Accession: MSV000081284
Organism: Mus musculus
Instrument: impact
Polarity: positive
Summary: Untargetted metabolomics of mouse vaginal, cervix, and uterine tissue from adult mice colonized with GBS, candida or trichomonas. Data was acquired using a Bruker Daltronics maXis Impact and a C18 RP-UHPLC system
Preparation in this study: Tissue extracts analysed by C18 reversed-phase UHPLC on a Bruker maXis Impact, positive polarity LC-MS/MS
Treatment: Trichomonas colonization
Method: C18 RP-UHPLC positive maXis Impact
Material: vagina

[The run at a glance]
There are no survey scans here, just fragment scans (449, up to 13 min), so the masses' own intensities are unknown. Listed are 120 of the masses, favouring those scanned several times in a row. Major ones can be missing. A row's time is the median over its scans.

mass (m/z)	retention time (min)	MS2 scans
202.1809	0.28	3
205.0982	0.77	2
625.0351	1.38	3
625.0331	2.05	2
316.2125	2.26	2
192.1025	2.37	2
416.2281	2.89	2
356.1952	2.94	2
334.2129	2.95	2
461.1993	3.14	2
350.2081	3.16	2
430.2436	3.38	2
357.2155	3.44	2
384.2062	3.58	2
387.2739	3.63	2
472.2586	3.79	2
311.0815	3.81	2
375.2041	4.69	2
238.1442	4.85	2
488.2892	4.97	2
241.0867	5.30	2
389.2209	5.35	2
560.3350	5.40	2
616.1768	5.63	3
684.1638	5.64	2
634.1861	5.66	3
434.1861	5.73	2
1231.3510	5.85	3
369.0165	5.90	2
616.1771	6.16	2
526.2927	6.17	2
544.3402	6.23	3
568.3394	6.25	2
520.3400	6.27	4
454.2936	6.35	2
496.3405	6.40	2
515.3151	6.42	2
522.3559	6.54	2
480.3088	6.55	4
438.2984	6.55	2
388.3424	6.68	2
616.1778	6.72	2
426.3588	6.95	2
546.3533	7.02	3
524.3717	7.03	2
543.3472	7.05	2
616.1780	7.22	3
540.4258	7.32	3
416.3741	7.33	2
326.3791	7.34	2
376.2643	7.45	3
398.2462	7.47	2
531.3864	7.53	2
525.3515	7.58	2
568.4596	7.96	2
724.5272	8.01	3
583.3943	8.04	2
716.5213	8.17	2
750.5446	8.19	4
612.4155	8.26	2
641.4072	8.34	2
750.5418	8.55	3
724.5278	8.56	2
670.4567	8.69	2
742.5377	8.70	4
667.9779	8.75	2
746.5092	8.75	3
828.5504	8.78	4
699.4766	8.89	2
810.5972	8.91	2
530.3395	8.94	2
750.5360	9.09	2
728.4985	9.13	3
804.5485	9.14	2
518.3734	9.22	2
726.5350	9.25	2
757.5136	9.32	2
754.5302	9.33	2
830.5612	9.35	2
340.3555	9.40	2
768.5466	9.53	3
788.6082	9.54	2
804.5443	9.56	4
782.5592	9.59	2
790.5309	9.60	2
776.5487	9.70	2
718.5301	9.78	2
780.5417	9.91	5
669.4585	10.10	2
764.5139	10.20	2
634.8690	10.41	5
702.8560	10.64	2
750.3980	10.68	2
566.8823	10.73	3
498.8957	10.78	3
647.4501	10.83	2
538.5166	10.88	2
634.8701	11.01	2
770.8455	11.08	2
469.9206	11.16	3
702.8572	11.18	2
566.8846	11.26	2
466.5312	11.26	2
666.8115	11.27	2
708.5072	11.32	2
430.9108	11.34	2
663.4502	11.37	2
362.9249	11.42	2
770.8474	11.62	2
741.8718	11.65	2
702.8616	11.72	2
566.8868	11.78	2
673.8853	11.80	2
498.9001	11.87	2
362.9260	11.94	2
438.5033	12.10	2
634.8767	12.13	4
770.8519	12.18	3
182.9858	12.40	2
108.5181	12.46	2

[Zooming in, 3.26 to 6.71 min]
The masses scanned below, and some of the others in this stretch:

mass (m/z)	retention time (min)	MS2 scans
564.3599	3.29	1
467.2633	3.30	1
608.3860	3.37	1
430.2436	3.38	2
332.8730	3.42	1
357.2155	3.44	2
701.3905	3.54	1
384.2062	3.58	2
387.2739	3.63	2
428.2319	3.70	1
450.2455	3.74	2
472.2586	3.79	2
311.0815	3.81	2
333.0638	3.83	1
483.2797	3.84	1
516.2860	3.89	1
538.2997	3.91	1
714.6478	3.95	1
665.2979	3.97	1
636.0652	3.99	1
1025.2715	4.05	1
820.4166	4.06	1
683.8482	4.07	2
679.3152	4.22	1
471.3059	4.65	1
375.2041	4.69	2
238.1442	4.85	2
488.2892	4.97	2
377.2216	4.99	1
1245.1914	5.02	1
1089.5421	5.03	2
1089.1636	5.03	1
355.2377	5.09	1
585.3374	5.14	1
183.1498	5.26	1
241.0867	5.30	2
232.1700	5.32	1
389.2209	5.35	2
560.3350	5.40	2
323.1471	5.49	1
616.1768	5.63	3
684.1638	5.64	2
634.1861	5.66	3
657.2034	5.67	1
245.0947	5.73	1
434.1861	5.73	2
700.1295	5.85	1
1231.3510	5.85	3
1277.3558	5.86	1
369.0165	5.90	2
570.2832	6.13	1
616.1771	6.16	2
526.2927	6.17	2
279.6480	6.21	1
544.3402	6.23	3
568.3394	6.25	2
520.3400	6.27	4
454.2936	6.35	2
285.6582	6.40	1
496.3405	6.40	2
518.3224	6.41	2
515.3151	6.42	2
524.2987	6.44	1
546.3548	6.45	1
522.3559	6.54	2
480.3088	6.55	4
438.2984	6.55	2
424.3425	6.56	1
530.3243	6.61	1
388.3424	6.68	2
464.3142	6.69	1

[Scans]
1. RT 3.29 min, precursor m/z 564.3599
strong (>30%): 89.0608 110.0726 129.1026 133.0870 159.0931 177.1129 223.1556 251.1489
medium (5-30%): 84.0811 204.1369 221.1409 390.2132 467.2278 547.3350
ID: Likely dodecaethylene glycol, OCCOCCOCCOCCOCCOCCOCCOCCOCCOCCOCCOCCO (C24H50O13, [M+NH4]+). Confidence 0.78.
Peak assignments:
- 89.0608: C4H9O2+ (*CCOCCO)
- 133.0870: C6H13O3+ (*CCOCCOCCO)
- 177.1129: C8H17O4+ (*CCOCCOCCOCCO)
- 223.1556: C10H23O5+ (*CCOCCOCCOCCOCCO)
- 251.1489: C11H23O6+ (*COCCOCCOCCOCCOCCO)
- 547.3350: C24H51O13+
Ranked candidates for C24H50O13 [M+NH4]+:
- dodecaethylene glycol, OCCOCCOCCOCCOCCOCCOCCOCCOCCOCCOCCOCCO (0.78)
- none of these (0.22)

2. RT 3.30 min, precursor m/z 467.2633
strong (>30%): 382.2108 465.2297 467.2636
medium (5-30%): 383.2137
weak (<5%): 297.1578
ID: Ion C24H36N4NaO4+, likely [M+Na]+ of C24H36N4O4; structure open. A better scan would help confirm this. Confidence 0.75.
Peak assignments:
- 382.2108: C20H29N3NaO3+
- 467.2636: precursor
Ranked candidates for C24H36N4O4 [M+Na]+:
- CC(C)NC(=O)N1CCC(CC(=O)O)C(CCN2CC3CC(C2)c2cccc(=O)n2C3)C1 (0.10)
- CCCNC(=O)N(C)CC1Oc2ncc(C3=CCCC3)cc2C(=O)N(C(C)CO)CC1C (0.04)
- none of these (0.86)

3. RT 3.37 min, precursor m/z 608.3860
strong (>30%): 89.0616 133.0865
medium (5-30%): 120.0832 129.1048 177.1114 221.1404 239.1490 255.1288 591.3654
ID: The ion is C26H58NO14+. A better scan would help confirm this.

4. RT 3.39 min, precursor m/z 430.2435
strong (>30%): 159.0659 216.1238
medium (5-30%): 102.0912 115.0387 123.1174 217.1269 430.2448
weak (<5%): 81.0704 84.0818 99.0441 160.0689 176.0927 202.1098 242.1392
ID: Likely COC(=O)CCC(=O)OCCN1C(C)(C)CC(OC(=O)CCC(=O)OC)CC1(C)C (C21H35NO8, [M+H]+). Confidence 0.78.
Peak assignments:
- 99.0441: C5H7O2+
- 102.0912: C5H12NO+
- 115.0387: C5H7O3+ (*C(=O)CCC(=O)OC)
- 123.1174: C9H15+
- 159.0659: C7H11O4+ (*CCOC(=O)CCC(=O)OC)
- 216.1238: C10H18NO4+
- 242.1392: C12H20NO4+
- 430.2448: precursor
Ranked candidates for C21H35NO8 [M+H]+:
- COC(=O)CCC(=O)OCCN1C(C)(C)CC(OC(=O)CCC(=O)OC)CC1(C)C (0.78)
- none of these (0.22)

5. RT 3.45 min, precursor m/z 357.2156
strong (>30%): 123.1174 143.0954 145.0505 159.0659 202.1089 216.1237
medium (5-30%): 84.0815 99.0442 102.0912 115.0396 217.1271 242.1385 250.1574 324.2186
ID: Probably not a sample metabolite as such: magnesium adduct ion, MgC17H34N2O2Cl+. Confidence 0.51.

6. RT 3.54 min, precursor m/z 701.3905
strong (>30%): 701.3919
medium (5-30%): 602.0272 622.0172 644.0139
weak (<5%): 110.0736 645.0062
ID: Best ion formula, uncertain: C30H62NaO16+. Another ion of the same compound would help confirm this.

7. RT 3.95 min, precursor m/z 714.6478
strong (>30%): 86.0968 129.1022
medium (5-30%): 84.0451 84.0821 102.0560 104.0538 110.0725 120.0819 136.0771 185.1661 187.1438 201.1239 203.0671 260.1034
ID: Small ions: 120.0819 C8H10N+, 102.0560 C4H8NO2+, 86.0968 C5H12N+, 84.0451 C4H6NO+. Possible markers: 120.0819 (phenylalanine immonium), 86.0968 (leucine or isoleucine immonium), 84.0451 (glutamate or glutamine fragment). No formula scored well. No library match.

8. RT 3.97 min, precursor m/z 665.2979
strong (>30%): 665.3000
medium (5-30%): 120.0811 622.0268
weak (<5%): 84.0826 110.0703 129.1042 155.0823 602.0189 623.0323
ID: Small ions: 155.0823 C7H11N2O2+, 120.0811 C8H10N+. Possible markers: 120.0811 (phenylalanine immonium). No formula scored well. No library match.

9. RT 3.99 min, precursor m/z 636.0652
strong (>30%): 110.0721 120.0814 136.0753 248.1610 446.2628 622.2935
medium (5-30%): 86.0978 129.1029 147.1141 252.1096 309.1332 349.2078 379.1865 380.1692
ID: Small ions: 129.1029 C6H13N2O+, 120.0814 C8H10N+. Possible markers: 120.0814 (phenylalanine immonium). No formula scored well. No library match.

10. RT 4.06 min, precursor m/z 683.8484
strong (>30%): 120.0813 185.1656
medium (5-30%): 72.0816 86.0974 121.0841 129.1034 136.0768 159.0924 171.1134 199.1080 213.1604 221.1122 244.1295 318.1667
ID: Small ions: 171.1134 C8H15N2O2+, 159.0924 C10H11N2+, 136.0768 C8H10NO+, 129.1034 C6H13N2O+, 120.0813 C8H10N+, 86.0974 C5H12N+, 72.0816 C4H10N+. Possible markers: 120.0813 (phenylalanine immonium), 86.0974 (leucine or isoleucine immonium). No formula scored well. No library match.

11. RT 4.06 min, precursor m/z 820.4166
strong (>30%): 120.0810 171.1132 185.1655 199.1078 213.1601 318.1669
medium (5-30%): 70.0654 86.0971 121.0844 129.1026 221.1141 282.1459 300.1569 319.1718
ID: Small ions: 129.1026 C6H13N2O+, 120.0810 C8H10N+, 86.0971 C5H12N+, 70.0654 C4H8N+. Possible markers: 120.0810 (phenylalanine immonium), 86.0971 (leucine or isoleucine immonium). No formula scored well. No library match.

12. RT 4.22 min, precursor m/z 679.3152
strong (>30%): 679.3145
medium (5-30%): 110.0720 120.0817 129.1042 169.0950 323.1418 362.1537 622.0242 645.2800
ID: Small ions: 120.0817 C8H10N+, 110.0720 C5H8N3+. Possible markers: 120.0817 (phenylalanine immonium), 110.0720 (histidine immonium). No formula scored well. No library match.

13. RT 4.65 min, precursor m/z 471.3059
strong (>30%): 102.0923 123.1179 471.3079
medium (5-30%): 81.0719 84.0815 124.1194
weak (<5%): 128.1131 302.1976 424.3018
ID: Ion C24H43N2O7+, likely [M+H]+ of C24H42N2O7; structure open. Confidence 0.79.
Peak assignments:
- 84.0815: C5H10N+
- 102.0923: C5H12NO+
- 123.1179: C9H15+
- 302.1976: C15H28NO5+
- 471.3079: precursor

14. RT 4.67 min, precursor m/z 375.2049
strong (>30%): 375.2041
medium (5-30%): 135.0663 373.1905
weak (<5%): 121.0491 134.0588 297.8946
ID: The ion is C22H28N2NaO2+. Another ion of the same compound would help confirm this.

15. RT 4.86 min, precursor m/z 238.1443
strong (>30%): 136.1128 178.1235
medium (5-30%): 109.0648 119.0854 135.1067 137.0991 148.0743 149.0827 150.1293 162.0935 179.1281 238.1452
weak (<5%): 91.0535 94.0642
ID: Ion C13H20NO3+, likely [M+H]+ of C13H19NO3; structure open. A better scan would help confirm this. Confidence 0.83.
Peak assignments:
- 109.0648: C7H9O+
- 119.0854: C9H11+
- 136.1128: C9H14N+
- 150.1293: C10H16N+
- 178.1235: C11H16NO+
- 238.1452: precursor

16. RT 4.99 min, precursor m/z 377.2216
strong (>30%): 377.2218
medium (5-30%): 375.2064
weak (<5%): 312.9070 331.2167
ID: Best ion formula, uncertain: C22H30N2NaO2+.

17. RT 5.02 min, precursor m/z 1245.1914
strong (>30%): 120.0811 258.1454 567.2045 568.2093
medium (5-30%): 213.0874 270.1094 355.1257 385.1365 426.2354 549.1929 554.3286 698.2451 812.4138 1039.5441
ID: Small ions: 120.0811 C8H10N+. Possible markers: 120.0811 (phenylalanine immonium). No formula scored well. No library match.

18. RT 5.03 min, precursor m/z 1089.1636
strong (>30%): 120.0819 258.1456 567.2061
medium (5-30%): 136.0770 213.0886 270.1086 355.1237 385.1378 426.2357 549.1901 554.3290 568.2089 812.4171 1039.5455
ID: Small ions: 136.0770 C8H10NO+, 120.0819 C8H10N+. Possible markers: 136.0770 (tyrosine immonium), 120.0819 (phenylalanine immonium). No formula scored well. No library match.

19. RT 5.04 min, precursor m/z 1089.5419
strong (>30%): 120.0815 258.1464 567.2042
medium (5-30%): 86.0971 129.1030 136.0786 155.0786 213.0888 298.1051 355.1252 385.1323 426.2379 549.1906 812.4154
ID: Small ions: 129.1030 C6H13N2O+, 120.0815 C8H10N+, 86.0971 C5H12N+. Possible markers: 120.0815 (phenylalanine immonium), 86.0971 (leucine or isoleucine immonium). No formula scored well. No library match.

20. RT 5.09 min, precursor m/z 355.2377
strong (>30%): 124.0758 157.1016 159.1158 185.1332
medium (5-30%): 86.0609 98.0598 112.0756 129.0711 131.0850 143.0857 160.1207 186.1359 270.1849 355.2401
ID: Best ion formula, uncertain: C22H31N2O2+. Confidence 0.77.
Peak assignments:
- 86.0609: C4H8NO+
- 98.0598: C5H8NO+
- 112.0756: C6H10NO+
- 124.0758: C7H10NO+
- 129.0711: C10H9+
- 143.0857: C11H11+
- 157.1016: C12H13+
- 185.1332: C14H17+
- 355.2401: precursor

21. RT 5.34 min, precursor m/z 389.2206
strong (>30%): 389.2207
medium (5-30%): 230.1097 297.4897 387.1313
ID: Best ion formula, uncertain: C23H30N2NaO2+. A better scan would help confirm this.

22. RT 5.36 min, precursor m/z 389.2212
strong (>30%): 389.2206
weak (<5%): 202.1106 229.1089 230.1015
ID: Best ion formula, uncertain: C23H30N2NaO2+. Confidence 0.54.
Peak assignments:
- 202.1106: C12H14N2O+•
- 229.1089: C12H16NNaO2+•
- 389.2206: precursor

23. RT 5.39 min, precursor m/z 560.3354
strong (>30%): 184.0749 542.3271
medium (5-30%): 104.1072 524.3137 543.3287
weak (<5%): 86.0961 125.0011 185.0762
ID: Likely the lipid LPC 20:4;O (C28H50NO8P, [M+H]+). Confidence 0.81.
Peak assignments:
- 104.1072: C5H14NO+
- 184.0749: C5H15NO4P+
- 524.3137: C28H47NO6P+
- 542.3271: C28H49NO7P+

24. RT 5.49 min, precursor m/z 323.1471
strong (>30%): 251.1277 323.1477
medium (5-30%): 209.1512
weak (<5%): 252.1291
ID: Best ion formula, uncertain: C15H24NaO6+. Confidence 0.57.
Peak assignments:
- 209.1512: C11H22NaO2+
- 251.1277: C14H19O4+
- 323.1477: precursor
Ranked candidates for C15H24O6 [M+Na]+:
- 2-[2-(2-prop-2-enoyloxypropoxy)propoxy]propyl prop-2-enoate, C=CC(=O)OCC(C)OCC(C)OCC(C)OC(=O)C=C (0.16)
- C=CC(=O)OC(C)COCC(C)OCC(C)OC(=O)C=C (0.03)
- none of these (0.81)

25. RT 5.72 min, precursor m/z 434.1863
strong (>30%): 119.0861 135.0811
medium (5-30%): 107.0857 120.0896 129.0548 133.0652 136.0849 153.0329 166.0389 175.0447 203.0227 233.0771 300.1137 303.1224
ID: Small ions: 135.0811 C9H11O+, 119.0861 C9H11+, 107.0857 C8H11+. No formula scored well. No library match.

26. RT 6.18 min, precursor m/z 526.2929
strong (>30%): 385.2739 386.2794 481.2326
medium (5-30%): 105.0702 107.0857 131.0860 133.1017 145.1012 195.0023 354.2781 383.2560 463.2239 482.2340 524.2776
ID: Best ion formula, uncertain: C27H45NO7P+.

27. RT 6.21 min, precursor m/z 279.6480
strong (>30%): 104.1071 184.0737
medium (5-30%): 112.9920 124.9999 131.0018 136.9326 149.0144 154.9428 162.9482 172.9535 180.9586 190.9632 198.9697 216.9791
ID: No formula scored well. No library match.

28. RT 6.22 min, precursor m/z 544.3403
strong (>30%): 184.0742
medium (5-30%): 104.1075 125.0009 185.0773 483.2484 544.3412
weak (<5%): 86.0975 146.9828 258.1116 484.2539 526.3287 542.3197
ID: Likely the lipid LPC 20:4 (C28H50NO7P, [M+H]+). Confidence 0.88.
Peak assignments:
- 86.0975: C5H12N+
- 104.1075: C5H14NO+
- 125.0009: C2H6O4P+
- 184.0742: C5H15NO4P+
- 544.3412: precursor

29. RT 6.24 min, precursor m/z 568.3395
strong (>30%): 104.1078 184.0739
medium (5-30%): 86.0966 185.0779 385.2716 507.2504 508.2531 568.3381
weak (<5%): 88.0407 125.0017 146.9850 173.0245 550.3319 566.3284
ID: Likely the lipid LPC 22:6 (C30H50NO7P, [M+H]+). Confidence 0.84.
Peak assignments:
- 86.0966: C5H12N+
- 104.1078: C5H14NO+
- 146.9850: C4H4O4P+
- 184.0739: C5H15NO4P+
- 385.2716: C18H42O6P+
- 550.3319: C30H49NO6P+
- 568.3381: precursor

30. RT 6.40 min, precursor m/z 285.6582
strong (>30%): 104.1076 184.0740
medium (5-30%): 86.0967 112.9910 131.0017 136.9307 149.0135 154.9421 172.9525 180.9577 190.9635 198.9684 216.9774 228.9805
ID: Reads as inorganic or metal-containing ion. A better scan would help confirm this. Confidence 0.78.

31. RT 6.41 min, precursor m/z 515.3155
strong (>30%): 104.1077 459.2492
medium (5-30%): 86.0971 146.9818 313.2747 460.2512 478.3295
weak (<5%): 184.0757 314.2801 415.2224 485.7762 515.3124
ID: Small ions: 104.1077 C5H14NO+, 86.0971 C5H12N+. Possible markers: 104.1077 (choline). No formula scored well. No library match.

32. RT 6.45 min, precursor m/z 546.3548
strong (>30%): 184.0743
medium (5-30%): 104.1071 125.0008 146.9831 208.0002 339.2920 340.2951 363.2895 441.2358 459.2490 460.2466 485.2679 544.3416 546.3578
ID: Ion C28H53NO7P+, likely [M+H]+ of C28H52NO7P; structure open. Confidence 0.94.
Peak assignments:
- 104.1071: C5H14NO+
- 125.0008: C2H6O4P+
- 184.0743: C5H15NO4P+
- 339.2920: C21H39O3+
- 363.2895: C23H39O3+
- 460.2466: C22H39NO7P+
- 546.3578: precursor

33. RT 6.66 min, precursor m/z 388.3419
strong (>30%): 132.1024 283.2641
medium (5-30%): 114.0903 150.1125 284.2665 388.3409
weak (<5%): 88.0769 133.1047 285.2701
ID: Likely 2-[bis(2-hydroxyethyl)amino]ethyl hexadecanoate, CCCCCCCCCCCCCCCC(=O)OCCN(CCO)CCO or a close isomer (C22H45NO4, [M+H]+). Confidence 0.71.
Peak assignments:
- 88.0769: C4H10NO+
- 132.1024: C6H14NO2+
- 150.1125: C6H16NO3+
- 283.2641: C18H35O2+
- 388.3409: precursor

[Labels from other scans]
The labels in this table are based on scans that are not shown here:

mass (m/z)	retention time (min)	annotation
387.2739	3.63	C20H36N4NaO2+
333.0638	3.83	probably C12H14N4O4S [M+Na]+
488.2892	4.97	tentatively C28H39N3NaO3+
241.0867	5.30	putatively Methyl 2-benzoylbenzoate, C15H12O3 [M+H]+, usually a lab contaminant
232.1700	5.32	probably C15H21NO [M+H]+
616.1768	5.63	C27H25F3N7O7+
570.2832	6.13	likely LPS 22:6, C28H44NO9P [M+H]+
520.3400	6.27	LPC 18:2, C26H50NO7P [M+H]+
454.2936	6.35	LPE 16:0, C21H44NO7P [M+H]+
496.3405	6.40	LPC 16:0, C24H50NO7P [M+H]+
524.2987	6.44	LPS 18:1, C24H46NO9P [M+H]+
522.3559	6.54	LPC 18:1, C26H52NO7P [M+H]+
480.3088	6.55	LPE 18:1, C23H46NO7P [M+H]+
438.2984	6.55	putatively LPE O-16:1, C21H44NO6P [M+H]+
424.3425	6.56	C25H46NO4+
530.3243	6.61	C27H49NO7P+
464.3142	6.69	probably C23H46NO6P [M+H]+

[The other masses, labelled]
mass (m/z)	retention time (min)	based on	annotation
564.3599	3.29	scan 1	likely dodecaethylene glycol, C24H50O13 [M+NH4]+, usually a lab contaminant
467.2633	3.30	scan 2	probably C24H36N4O4 [M+Na]+
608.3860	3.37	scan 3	probably C26H58NO14+
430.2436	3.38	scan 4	likely COC(=O)CCC(=O)OCCN1C(C)(C)CC(OC(=O)CCC(=O)OC)CC1(C)C, C21H35NO8 [M+H]+, usually a lab contaminant
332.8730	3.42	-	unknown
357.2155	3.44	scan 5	probably a magnesium adduct ion
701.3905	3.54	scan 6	tentatively C30H62NaO16+
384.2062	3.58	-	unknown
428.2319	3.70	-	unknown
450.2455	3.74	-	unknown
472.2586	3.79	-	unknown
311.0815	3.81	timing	probably [M+H]+ of the molecule that gives 333.0638 (C12H14N4O4S)
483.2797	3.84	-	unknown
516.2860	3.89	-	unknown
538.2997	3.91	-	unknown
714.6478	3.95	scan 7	unknown
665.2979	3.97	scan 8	unknown
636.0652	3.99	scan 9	unknown
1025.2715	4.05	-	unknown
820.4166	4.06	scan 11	unknown
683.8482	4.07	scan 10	unknown
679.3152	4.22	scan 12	unknown
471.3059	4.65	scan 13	probably C24H42N2O7 [M+H]+
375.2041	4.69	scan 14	probably C22H28N2NaO2+
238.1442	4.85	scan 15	probably C13H19NO3 [M+H]+
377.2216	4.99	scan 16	tentatively C22H30N2NaO2+
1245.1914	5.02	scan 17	unknown
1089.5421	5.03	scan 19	unknown
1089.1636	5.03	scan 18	unknown
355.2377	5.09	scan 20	tentatively C22H31N2O2+
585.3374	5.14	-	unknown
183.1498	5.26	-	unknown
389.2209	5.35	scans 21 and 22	tentatively C23H30N2NaO2+
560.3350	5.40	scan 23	likely LPC 20:4;O, C28H50NO8P [M+H]+
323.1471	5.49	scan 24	tentatively C15H24NaO6+
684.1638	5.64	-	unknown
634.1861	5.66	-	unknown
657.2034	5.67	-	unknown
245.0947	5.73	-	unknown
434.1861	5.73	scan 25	unknown
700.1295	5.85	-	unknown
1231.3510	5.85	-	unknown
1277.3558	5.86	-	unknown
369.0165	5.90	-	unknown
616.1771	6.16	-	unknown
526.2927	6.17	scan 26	tentatively C27H45NO7P+
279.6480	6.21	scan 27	unknown
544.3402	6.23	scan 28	likely LPC 20:4, C28H50NO7P [M+H]+
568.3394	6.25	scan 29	likely LPC 22:6, C30H50NO7P [M+H]+
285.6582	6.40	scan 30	probably an inorganic or metal-containing ion
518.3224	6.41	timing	probably [M+Na]+ of the molecule that gives 496.3405 (LPC 16:0)
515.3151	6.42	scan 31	unknown
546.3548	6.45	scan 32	probably C28H52NO7P [M+H]+
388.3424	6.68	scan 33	likely 2-[bis(2-hydroxyethyl)amino]ethyl hexadecanoate or an isomer, C22H45NO4 [M+H]+, usually a lab contaminant

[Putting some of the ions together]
- At 3.83 min, 2 masses probably come from one molecule, C12H14N4O4S: 333.0638 [M+Na]+ and 311.0815 [M+H]+.
- At 6.40 min, 2 masses probably come from one molecule, LPC 16:0 (C24H50NO7P): 496.3405 [M+H]+ and 518.3224 [M+Na]+.